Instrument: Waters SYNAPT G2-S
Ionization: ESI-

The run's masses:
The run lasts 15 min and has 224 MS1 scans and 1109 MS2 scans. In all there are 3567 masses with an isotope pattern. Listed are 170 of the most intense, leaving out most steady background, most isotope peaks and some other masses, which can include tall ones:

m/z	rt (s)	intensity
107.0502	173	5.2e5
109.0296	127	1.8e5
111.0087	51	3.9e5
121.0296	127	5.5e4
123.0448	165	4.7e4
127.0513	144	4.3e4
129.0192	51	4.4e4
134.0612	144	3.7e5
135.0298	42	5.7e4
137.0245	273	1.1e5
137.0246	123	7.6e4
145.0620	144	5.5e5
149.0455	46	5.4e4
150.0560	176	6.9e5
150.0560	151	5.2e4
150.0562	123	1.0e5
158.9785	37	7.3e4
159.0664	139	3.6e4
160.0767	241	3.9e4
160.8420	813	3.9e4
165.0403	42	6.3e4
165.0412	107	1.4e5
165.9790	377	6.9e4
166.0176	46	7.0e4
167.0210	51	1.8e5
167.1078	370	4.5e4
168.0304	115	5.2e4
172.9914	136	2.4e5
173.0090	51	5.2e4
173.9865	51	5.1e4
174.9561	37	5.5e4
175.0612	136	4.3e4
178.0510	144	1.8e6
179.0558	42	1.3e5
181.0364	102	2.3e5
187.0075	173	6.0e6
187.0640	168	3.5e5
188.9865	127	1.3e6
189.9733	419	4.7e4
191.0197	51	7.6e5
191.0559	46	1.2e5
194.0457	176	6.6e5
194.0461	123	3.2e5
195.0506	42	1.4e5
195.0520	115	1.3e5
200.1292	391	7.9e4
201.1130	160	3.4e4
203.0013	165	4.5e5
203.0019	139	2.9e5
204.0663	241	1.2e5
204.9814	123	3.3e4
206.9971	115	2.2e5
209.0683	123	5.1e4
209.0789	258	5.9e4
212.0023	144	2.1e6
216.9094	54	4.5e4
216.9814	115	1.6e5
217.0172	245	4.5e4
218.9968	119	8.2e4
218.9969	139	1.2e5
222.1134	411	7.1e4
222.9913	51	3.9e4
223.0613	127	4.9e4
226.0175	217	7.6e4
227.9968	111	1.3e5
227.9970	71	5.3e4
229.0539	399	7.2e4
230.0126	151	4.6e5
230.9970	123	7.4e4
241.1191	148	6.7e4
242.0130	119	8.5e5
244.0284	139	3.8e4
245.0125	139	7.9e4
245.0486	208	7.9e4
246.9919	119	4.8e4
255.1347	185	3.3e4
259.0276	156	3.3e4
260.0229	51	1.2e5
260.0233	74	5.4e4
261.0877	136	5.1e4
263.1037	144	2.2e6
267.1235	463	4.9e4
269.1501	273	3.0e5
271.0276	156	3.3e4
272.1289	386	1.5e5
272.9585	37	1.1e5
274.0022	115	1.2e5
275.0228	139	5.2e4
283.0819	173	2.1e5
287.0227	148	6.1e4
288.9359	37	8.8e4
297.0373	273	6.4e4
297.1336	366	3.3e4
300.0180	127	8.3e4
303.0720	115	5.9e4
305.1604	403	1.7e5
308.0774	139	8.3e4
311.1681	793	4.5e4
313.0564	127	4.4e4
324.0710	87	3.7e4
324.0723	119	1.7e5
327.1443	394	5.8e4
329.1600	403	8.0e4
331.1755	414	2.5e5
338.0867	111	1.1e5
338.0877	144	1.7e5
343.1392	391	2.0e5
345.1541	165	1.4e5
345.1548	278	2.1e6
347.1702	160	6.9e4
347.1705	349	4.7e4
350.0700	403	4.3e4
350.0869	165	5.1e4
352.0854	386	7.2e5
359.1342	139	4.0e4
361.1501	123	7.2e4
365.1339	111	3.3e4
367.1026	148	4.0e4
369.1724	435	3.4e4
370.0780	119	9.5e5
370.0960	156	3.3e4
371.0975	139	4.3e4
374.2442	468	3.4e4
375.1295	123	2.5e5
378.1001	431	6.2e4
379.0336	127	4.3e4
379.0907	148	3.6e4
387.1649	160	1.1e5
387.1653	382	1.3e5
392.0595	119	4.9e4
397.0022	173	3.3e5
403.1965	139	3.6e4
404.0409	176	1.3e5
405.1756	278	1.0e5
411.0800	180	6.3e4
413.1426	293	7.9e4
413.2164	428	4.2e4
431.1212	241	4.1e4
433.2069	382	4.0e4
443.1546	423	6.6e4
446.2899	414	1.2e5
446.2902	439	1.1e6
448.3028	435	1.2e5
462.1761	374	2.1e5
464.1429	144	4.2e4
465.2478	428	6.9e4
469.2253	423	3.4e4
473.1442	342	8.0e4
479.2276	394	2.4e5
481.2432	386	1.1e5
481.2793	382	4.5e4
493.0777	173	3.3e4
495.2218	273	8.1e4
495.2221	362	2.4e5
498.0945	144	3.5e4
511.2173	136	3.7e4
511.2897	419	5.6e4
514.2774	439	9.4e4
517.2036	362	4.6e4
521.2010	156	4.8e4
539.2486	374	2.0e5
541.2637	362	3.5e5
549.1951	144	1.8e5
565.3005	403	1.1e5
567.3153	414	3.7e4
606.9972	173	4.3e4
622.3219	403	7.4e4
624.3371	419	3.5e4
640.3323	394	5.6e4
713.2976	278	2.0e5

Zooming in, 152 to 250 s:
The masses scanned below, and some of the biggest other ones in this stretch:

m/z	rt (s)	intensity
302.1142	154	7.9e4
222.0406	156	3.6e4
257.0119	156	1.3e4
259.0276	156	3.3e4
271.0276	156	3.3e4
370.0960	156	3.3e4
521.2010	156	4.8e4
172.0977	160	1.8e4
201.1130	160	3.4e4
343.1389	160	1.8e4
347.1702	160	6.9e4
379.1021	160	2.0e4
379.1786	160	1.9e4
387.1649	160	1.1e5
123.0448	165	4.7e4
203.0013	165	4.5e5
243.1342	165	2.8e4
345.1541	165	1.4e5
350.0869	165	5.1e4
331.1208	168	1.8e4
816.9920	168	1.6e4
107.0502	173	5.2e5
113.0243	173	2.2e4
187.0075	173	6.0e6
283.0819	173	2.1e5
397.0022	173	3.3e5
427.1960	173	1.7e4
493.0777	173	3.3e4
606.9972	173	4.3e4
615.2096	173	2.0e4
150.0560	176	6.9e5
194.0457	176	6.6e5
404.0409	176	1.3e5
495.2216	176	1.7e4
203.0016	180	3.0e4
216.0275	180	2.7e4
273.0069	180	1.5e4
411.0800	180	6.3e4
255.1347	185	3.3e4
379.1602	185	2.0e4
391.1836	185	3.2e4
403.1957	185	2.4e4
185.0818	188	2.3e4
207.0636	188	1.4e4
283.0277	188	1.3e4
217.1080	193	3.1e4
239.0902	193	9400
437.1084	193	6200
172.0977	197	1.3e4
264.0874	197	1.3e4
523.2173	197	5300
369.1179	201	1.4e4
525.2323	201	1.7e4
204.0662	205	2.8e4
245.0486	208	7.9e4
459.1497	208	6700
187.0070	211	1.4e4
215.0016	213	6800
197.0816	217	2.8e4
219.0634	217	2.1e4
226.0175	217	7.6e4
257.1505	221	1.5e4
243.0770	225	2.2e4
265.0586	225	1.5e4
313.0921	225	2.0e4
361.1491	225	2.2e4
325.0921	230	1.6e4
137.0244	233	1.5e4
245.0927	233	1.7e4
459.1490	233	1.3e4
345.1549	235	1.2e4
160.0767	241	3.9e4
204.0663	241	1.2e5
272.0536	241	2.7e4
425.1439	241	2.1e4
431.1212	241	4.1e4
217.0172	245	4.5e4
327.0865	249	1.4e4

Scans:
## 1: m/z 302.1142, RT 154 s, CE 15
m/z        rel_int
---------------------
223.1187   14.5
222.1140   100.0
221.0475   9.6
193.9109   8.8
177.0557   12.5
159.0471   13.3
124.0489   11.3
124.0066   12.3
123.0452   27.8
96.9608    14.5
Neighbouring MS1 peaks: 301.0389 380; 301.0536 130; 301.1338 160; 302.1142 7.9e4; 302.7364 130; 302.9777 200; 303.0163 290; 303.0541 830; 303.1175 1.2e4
The ion is C15H16N3O4-. A better scan would help confirm this.

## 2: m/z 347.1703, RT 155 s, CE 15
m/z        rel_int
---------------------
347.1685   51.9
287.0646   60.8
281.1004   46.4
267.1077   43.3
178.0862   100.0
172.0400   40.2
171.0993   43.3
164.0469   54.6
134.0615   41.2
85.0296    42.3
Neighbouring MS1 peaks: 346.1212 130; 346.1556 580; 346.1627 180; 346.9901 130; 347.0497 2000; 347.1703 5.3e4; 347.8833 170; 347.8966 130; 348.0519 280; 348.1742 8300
Tentative composition C16H27O8-. A better scan would help confirm this. Much of the strong signal is not assigned to this ion.

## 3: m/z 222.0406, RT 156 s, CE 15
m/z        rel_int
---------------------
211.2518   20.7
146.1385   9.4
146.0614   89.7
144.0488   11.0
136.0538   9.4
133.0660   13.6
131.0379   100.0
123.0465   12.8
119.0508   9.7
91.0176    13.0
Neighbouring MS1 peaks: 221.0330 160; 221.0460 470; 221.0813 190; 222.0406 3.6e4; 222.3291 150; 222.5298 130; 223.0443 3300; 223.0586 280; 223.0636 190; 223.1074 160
Tentative formulas, best first: C10H8NO5-, score 0.97. If right, neutral C10H9NO5, [M-H]-. Under C10H8NO5-: peaks explained: 123.0465 C7H7O2-, 119.0508 C8H7O-.

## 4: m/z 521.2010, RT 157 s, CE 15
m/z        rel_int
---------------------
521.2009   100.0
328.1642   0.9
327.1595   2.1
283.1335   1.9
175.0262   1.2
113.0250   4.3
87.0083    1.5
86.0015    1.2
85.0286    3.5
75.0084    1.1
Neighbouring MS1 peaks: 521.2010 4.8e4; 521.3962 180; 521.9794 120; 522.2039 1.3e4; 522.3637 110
Tentative composition C26H33O11-. Confidence 0.57.
Annotated peaks:
m/z 521.2009 C26H33O11- precursor
m/z 327.1595 C20H23O4-
m/z 283.1335 C18H19O3-
m/z 175.0262 C6H7O6-
m/z 113.0250 C5H5O3-
m/z 87.0083 C3H3O3-
m/z 85.0286 C4H5O2-
m/z 75.0084 C2H3O3-

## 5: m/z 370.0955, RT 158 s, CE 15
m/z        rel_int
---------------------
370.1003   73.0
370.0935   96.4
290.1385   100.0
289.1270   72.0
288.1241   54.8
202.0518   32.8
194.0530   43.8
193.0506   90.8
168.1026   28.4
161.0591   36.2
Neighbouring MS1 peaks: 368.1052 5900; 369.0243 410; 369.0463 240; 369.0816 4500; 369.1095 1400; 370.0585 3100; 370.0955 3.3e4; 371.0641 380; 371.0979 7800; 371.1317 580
Losses from the precursor: SO3 to 290.1385.

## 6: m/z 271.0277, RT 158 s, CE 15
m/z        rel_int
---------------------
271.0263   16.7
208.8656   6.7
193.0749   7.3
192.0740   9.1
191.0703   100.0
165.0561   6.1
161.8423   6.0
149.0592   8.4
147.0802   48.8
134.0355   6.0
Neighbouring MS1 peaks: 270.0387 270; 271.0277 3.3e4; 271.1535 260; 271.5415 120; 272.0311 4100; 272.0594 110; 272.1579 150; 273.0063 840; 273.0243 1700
Tentative composition C11H11O6S-. A better scan would help confirm this. Confidence 0.79.
Annotated peaks:
m/z 271.0263 C11H11O6S- precursor
m/z 191.0703 C11H11O3-
m/z 165.0561 C9H9O3-

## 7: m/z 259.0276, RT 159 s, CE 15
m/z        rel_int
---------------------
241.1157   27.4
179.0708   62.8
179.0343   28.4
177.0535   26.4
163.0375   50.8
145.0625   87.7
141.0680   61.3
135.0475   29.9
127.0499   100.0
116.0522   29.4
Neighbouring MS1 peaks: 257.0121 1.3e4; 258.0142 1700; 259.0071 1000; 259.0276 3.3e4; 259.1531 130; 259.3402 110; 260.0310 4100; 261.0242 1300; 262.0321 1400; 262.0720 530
Tentative composition C10H11O6S-. A better scan would help confirm this. Much of the strong signal is not assigned to this ion.

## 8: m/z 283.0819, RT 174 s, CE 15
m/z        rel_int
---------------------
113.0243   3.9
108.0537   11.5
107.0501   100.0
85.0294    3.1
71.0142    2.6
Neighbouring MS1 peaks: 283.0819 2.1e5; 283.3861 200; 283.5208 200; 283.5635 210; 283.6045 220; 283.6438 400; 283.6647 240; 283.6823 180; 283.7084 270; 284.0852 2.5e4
C13H16O7, [M-H]-: P-cresol glucuronide or an isomer (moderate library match). Cc1ccc(OC2OC(C(=O)O)C(O)C(O)C2O)cc1. Belongs to Organic oxygen compounds > Organooxygen compounds.
Annotated peaks:
m/z 107.0501 C7H7O-
m/z 85.0294 C4H5O2-
m/z 71.0142 C3H3O2-

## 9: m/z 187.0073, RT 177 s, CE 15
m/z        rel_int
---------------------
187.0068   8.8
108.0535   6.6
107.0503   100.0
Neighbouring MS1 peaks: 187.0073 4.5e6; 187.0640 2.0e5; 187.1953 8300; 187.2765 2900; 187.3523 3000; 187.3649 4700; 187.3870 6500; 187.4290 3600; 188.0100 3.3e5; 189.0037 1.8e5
The ion is C7H7O4S-. Confidence 1.00. Class: Organic sulfuric acids and derivatives.
Annotated peaks:
m/z 187.0068 C7H7O4S- precursor
m/z 107.0503 C7H7O-

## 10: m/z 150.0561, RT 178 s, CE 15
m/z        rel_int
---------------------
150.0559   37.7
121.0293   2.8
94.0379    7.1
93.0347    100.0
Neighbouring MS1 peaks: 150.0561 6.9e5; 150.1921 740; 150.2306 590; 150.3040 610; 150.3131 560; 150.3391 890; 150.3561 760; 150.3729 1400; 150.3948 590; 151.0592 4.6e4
C8H8NO2-; most likely C8H9NO2 as [M-H]-. No structure assigned. Confidence 0.99.
Annotated peaks:
m/z 150.0559 C8H8NO2- precursor
m/z 93.0347 C6H5O-
Possible structures for C8H9NO2 [M-H]- (probability):
2-hydroxy-N-methylbenzamide, CNC(=O)c1ccccc1O 0.46
something else 0.54

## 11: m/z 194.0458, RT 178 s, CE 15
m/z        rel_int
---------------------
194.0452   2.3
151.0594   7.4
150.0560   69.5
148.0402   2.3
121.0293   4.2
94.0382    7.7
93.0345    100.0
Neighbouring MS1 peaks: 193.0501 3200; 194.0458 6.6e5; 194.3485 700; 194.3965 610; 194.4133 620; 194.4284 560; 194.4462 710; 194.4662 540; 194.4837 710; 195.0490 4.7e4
The ion is C9H8NO4-. Confidence 1.00. Class: Carboxylic acids and derivatives.
Annotated peaks:
m/z 194.0452 C9H8NO4- precursor
m/z 150.0560 C8H8NO2-
m/z 121.0293 C7H5O2-
m/z 93.0345 C6H5O-

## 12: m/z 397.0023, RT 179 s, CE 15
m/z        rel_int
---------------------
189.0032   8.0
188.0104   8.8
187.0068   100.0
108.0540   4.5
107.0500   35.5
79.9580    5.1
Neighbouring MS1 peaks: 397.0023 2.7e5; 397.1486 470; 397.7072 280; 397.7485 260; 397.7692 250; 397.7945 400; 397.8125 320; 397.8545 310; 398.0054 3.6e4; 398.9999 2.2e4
Tentative formulas, best first: C11H13N2O10S2-, score 0.11.

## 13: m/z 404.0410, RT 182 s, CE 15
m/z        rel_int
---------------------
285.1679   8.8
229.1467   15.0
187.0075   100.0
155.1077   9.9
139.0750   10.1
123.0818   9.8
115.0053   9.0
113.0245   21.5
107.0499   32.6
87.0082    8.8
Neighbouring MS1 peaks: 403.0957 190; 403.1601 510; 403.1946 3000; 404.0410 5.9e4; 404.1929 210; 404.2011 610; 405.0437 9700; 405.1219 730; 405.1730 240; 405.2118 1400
Not annotated.

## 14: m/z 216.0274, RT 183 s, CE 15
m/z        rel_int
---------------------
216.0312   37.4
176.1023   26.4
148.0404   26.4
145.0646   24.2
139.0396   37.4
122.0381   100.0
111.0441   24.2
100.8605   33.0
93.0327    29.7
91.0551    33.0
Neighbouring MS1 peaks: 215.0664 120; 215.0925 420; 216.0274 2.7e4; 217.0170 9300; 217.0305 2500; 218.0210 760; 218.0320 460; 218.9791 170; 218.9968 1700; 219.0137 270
Comes out with scan 11, and the two masses fit one molecule, C9H9NO4, as [M-H]- there and [M+Na-2H]- here. The ion is then C9H7NNaO4-.
Annotated peaks:
m/z 148.0404 C8H6NO2-
m/z 139.0396 C7H7O3-
m/z 111.0441 C6H7O2-
m/z 91.0551 C7H7-

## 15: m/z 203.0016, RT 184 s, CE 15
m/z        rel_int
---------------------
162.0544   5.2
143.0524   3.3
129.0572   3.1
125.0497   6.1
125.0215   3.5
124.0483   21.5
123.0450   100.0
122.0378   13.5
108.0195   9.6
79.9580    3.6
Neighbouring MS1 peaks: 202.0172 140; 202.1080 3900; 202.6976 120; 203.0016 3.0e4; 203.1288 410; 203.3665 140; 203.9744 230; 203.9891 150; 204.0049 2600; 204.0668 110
Losses from the precursor: SO3 to 123.0450. Tentative formulas, best first: C7H7O5S-, score 0.89. If right, neutral C7H8O5S, [M-H]-.

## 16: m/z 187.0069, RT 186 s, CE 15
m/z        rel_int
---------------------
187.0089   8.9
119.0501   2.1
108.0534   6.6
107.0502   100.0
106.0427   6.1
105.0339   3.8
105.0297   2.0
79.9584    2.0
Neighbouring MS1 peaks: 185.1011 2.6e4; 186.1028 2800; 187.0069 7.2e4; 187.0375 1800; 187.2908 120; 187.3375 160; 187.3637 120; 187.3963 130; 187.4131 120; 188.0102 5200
The ion is C7H7O4S-. Confidence 1.00. Class: Organic sulfuric acids and derivatives.
Annotated peaks:
m/z 187.0089 C7H7O4S- precursor
m/z 107.0502 C7H7O-

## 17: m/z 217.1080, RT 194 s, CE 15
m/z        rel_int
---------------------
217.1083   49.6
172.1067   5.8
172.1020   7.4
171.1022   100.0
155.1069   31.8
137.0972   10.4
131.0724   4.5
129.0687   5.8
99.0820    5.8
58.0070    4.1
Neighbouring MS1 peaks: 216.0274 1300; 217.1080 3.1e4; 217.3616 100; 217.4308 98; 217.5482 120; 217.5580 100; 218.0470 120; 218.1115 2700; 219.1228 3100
The ion is C10H17O5-. Confidence 1.00.
Annotated peaks:
m/z 217.1083 C10H17O5- precursor
m/z 171.1022 C9H15O3-
m/z 155.1069 C9H15O2-
m/z 137.0972 C9H13O-
m/z 131.0724 C6H11O3-
m/z 99.0820 C6H11O-

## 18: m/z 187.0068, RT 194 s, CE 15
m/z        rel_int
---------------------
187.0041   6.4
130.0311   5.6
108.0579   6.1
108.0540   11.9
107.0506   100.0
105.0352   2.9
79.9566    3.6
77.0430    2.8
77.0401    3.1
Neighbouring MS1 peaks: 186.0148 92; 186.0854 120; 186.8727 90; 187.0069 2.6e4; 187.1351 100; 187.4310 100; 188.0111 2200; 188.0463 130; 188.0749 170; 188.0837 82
Likely p-Cresol sulfate, Cc1ccc(OS(=O)(=O)O)cc1 (C7H8O4S, [M-H]-). Confidence 0.82. Class: Organic sulfuric acids and derivatives.
Annotated peaks:
m/z 107.0506 C7H7O- from *Oc1ccc(C)cc1
Possible structures for C7H8O4S [M-H]- (probability):
p-Cresol sulfate, Cc1ccc(OS(=O)(=O)O)cc1 0.82
something else 0.18

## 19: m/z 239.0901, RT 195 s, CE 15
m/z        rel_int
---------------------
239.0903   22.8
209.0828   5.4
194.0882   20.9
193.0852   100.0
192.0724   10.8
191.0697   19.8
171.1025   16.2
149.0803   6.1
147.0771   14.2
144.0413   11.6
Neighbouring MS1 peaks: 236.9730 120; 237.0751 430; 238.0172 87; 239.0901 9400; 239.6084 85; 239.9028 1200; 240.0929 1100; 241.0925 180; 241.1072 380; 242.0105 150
The ion is C10H16NaO5-. Another ion of the same compound would help confirm this. Confidence 0.97.
Annotated peaks:
m/z 239.0903 C10H16NaO5- precursor
m/z 193.0852 C9H14NaO3-
m/z 191.0697 C9H12NaO3-
m/z 171.1025 C9H15O3-

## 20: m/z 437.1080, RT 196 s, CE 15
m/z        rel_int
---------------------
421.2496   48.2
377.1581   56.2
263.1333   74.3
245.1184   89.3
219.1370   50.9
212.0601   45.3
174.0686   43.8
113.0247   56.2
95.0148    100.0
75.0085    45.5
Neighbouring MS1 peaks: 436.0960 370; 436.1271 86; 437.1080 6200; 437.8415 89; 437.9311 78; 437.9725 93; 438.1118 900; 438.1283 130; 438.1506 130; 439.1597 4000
No annotation.

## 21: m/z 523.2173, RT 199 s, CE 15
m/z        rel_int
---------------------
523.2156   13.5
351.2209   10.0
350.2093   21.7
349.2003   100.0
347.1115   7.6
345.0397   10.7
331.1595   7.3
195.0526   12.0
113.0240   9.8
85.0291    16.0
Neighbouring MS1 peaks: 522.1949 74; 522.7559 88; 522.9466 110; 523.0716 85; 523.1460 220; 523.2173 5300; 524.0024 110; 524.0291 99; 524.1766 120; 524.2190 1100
Tentative formulas, best first: C21H35N2O13-, score 0.11.

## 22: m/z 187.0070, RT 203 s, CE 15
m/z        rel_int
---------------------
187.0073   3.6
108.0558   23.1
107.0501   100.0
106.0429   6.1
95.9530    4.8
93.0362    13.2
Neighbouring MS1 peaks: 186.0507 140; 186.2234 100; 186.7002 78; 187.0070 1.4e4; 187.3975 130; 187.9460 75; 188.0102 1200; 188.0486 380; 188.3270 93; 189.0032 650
[M-H]- of C7H8O4S; best candidate, uncertain: p-Cresol sulfate, Cc1ccc(OS(=O)(=O)O)cc1. Confidence 0.69.
Annotated peaks:
m/z 187.0073 C7H7O4S- precursor
m/z 107.0501 C7H7O-
Possible structures for C7H8O4S [M-H]- (probability):
p-Cresol sulfate, Cc1ccc(OS(=O)(=O)O)cc1 0.69
o-cresol sulfate, Cc1ccccc1OS(=O)(=O)O 0.05
something else 0.26

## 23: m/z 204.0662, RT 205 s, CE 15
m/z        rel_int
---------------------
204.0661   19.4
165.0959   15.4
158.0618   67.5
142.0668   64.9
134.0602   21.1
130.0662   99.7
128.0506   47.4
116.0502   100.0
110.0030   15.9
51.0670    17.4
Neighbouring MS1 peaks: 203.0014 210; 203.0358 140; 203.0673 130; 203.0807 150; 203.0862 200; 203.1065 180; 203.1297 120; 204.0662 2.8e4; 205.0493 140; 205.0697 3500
The ion is C11H10NO3-. Confidence 0.92.
Annotated peaks:
m/z 204.0661 C11H10NO3- precursor
m/z 158.0618 C10H8NO-
m/z 142.0668 C10H8N-
m/z 134.0602 C8H8NO-
m/z 130.0662 C9H8N-
m/z 128.0506 C9H6N-
m/z 116.0502 C8H6N-

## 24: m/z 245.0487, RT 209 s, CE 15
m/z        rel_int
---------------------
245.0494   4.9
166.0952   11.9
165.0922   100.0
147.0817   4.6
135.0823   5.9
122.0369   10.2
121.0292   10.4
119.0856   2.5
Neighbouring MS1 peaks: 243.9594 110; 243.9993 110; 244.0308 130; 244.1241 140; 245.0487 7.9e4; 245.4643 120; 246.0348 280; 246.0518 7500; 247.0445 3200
The ion is C10H13O5S-. Confidence 1.00. Class: Organic sulfuric acids and derivatives.
Annotated peaks:
m/z 245.0494 C10H13O5S- precursor
m/z 165.0922 C10H13O2-
m/z 147.0817 C10H11O-
m/z 135.0823 C9H11O-
m/z 121.0292 C7H5O2-

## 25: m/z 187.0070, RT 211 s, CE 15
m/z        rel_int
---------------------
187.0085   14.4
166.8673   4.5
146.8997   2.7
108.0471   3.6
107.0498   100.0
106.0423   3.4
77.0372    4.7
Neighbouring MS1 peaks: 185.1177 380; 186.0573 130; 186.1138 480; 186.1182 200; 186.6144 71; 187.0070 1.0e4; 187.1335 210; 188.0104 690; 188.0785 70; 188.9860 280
Likely p-Cresol sulfate, Cc1ccc(OS(=O)(=O)O)cc1 (C7H8O4S, [M-H]-). Confidence 0.78. Class: Organic sulfuric acids and derivatives. A better scan would help confirm this.
Annotated peaks:
m/z 187.0085 C7H7O4S- precursor
m/z 107.0498 C7H7O- from *Oc1ccc(C)cc1
Possible structures for C7H8O4S [M-H]- (probability):
p-Cresol sulfate, Cc1ccc(OS(=O)(=O)O)cc1 0.78
something else 0.22

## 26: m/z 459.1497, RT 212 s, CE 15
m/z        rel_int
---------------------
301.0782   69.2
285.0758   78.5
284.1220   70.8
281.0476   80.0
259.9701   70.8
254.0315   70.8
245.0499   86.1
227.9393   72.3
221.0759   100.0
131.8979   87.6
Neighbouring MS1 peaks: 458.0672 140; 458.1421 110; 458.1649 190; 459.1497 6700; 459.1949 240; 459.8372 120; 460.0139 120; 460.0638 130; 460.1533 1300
Tentative composition C20H27O12-. A better scan would help confirm this. Much of the strong signal is not assigned to this ion.

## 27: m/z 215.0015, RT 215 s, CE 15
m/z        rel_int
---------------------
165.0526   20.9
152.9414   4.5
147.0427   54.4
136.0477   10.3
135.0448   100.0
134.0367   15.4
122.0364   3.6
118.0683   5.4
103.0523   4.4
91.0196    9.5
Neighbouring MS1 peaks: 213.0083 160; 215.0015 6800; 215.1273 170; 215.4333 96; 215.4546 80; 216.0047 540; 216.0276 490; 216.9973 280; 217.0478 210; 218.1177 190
C8H7O5S-; most likely C8H8O5S as [M-H]-. No structure assigned. Confidence 0.96.
Annotated peaks:
m/z 135.0448 C8H7O2-
Possible structures for C8H8O5S [M-H]- (probability):
(5-ethenyl-2-hydroxyphenyl)oxidanesulfonic acid, C=Cc1ccc(O)c(OS(=O)(=O)O)c1 0.20
(4-ethenyl-2-hydroxyphenyl) hydrogen sulfate, C=Cc1ccc(OS(=O)(=O)O)c(O)c1 (in silico) 0.05
O=S(=O)(O)C=Cc1ccc(O)c(O)c1 (in silico) 0.03
something else 0.72

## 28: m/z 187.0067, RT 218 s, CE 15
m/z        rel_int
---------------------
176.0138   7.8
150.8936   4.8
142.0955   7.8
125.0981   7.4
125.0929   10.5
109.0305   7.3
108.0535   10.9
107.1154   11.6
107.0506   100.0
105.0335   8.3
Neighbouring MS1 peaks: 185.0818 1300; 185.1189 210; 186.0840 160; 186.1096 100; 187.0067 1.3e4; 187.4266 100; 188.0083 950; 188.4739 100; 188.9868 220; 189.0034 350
C7H7O4S-; most likely C7H8O4S as [M-H]-. No structure assigned. Confidence 0.95. Class: Organic sulfuric acids and derivatives.
Annotated peaks:
m/z 109.0305 C6H5O2-
m/z 107.0506 C7H7O-
m/z 105.0335 C7H5O-
Possible structures for C7H8O4S [M-H]- (probability):
(3-methylphenyl) hydrogen sulfate, Cc1cccc(OS(=O)(=O)O)c1 0.15
o-cresol sulfate, Cc1ccccc1OS(=O)(=O)O 0.11
p-Cresol sulfate, Cc1ccc(OS(=O)(=O)O)cc1 0.08
something else 0.66

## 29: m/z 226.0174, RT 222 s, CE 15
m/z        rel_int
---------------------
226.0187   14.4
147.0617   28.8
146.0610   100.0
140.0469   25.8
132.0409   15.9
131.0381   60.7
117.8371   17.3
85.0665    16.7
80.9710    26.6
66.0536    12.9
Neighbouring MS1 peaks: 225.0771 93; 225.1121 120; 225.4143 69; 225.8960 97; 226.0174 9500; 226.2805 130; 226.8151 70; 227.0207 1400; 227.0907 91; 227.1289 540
C9H8NO4S-; most likely C9H9NO4S as [M-H]-. No structure assigned. Confidence 0.71.
Annotated peaks:
m/z 226.0187 C9H8NO4S- precursor
m/z 146.0610 C9H8NO-
Possible structures for C9H9NO4S [M-H]- (probability):
Cn1ccc2cc(OS(=O)(=O)O)ccc21 (in silico) 0.08
Cn1cc(OS(=O)(=O)O)c2ccccc21 (in silico) 0.04
something else 0.88

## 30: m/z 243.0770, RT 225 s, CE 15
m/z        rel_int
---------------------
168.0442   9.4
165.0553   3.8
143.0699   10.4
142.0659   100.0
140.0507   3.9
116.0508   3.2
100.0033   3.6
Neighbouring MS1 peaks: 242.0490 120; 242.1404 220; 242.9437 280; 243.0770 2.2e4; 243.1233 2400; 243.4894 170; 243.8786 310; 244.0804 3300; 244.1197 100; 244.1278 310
C13H11N2O3-; most likely C13H12N2O3 as [M-H]-. No structure assigned. Confidence 0.97.
Annotated peaks:
m/z 168.0442 C11H6NO-
m/z 142.0659 C10H8N-
Possible structures for C13H12N2O3 [M-H]- (probability):
Indolyl-3-acryloylglycine, O=C(O)CNC(=O)C=Cc1c[nH]c2ccccc12 0.30
2-[3-(1H-indol-2-yl)prop-2-enoylamino]acetic acid, O=C(O)CNC(=O)C=Cc1cc2ccccc2[nH]1 0.28
something else 0.42

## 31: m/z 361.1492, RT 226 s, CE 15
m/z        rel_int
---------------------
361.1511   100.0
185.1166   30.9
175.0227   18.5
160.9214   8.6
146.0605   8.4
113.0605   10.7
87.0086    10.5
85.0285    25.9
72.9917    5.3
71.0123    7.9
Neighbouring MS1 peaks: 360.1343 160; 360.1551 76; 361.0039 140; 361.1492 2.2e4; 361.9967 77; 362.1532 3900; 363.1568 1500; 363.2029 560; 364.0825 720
Tentative composition C16H25O9-.

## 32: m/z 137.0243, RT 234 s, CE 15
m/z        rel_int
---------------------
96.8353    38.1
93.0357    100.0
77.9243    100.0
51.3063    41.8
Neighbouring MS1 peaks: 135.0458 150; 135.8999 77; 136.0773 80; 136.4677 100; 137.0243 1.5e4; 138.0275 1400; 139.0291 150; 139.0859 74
Tentative composition C7H5O3-. Possibly formed in the source. Much of the strong signal is not assigned to this ion.

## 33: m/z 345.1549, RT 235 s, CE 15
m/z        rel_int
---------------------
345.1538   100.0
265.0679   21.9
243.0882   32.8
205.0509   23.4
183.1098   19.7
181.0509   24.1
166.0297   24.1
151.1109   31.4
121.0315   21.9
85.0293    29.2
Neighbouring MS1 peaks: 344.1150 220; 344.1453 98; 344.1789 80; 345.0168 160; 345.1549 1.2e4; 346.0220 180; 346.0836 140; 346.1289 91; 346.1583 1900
Tentative composition C16H25O8-. A better scan would help confirm this. Much of the strong signal is not assigned to this ion.

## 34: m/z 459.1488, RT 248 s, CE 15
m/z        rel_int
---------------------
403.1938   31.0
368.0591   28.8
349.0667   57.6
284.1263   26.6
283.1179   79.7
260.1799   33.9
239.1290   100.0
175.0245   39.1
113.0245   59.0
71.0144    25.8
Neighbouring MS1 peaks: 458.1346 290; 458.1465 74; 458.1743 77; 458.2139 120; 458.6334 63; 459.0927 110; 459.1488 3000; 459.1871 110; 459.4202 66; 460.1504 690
Tentative composition C20H27O12-.

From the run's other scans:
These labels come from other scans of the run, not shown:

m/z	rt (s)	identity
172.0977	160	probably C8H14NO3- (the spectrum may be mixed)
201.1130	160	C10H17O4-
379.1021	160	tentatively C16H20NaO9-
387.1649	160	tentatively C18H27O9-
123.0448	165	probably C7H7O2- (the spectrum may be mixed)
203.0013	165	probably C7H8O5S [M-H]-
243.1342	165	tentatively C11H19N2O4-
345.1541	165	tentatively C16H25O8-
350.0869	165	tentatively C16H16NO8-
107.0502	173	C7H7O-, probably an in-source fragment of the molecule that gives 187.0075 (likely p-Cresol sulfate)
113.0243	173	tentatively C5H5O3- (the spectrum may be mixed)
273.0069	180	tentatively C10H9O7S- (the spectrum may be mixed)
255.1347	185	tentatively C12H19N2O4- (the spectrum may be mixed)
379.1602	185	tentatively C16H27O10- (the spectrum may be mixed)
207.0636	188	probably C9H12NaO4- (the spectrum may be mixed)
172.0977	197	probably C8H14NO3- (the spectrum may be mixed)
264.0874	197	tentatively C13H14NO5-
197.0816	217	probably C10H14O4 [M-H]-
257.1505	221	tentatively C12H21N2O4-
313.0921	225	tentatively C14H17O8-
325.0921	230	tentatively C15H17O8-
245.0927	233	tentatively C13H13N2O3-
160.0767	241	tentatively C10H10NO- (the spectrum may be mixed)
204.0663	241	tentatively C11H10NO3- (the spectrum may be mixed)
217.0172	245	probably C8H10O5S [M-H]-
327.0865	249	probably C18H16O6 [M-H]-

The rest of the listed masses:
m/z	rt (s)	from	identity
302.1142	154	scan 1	probably C15H16N3O4-
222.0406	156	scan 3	unlabelled
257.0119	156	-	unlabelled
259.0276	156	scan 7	tentatively C10H11O6S- (the spectrum may be mixed)
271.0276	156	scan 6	tentatively C11H11O6S-
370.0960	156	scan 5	unlabelled
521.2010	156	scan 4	tentatively C26H33O11-
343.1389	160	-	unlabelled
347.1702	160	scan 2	tentatively C16H27O8- (the spectrum may be mixed)
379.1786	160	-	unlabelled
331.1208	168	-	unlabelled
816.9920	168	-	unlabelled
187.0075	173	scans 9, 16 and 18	likely p-Cresol sulfate, C7H8O4S [M-H]-
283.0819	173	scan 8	tentatively P-cresol glucuronide or an isomer, C13H16O7 [M-H]-
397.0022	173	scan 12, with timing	probably [2M+Na-2H]- of the molecule that gives 187.0075 (likely p-Cresol sulfate)
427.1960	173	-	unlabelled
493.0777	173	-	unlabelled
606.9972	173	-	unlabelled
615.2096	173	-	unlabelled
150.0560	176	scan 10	probably C8H9NO2 [M-H]-
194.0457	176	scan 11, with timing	probably [M-H]- of the molecule that gives 216.0275 (C9H9NO4)
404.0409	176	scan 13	unlabelled
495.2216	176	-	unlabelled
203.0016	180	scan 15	unlabelled
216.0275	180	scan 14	probably C9H9NO4 [M+Na-2H]-
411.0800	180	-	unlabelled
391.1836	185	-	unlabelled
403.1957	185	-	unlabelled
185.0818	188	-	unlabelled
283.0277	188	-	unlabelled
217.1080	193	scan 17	C10H17O5-
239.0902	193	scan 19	probably C10H16NaO5-
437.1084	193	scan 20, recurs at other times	unlabelled (perhaps background, or a peak's tail)
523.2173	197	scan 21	unlabelled
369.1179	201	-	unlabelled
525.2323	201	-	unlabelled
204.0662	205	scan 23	C11H10NO3-
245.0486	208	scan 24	C10H13O5S-
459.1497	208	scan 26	tentatively C20H27O12- (the spectrum may be mixed)
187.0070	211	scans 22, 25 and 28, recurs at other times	likely p-Cresol sulfate, C7H8O4S [M-H]- (perhaps background, or a peak's tail)
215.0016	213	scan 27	probably C8H8O5S [M-H]-
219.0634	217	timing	probably [M+Na-2H]- of the molecule that gives 197.0816 (C10H14O4)
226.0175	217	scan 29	probably C9H9NO4S [M-H]-
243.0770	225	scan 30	probably C13H12N2O3 [M-H]-
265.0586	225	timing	probably [M+Na-2H]- of the molecule that gives 243.0770 (C13H12N2O3)
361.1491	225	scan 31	tentatively C16H25O9-
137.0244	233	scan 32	tentatively C7H5O3- (the spectrum may be mixed)
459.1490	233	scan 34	tentatively C20H27O12-
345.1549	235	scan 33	tentatively C16H25O8- (the spectrum may be mixed)
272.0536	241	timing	probably [M-H+HCOONa]- of the molecule that gives 204.0663 (tentatively C11H11NO3)
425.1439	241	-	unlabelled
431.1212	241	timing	probably [2M+Na-2H]- of the molecule that gives 204.0663 (tentatively C11H11NO3)

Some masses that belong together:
- At 173 s, 3 masses probably come from one molecule, likely p-Cresol sulfate (C7H8O4S): 187.0075 [M-H]-, 397.0022 [2M+Na-2H]- and 107.0502 fragment.
- At 180 s, 2 masses probably come from one molecule, C9H9NO4: 216.0275 [M+Na-2H]- and 194.0457 [M-H]-.
- At 217 s, 2 masses probably come from one molecule, C10H14O4: 197.0816 [M-H]- and 219.0634 [M+Na-2H]-.
- At 225 s, 2 masses probably come from one molecule, C13H12N2O3: 243.0770 [M-H]- and 265.0586 [M+Na-2H]-.
- At 241 s, 3 masses probably come from one molecule, C11H11NO3: 204.0663 [M-H]-, 272.0536 [M-H+HCOONa]- and 431.1212 [2M+Na-2H]-.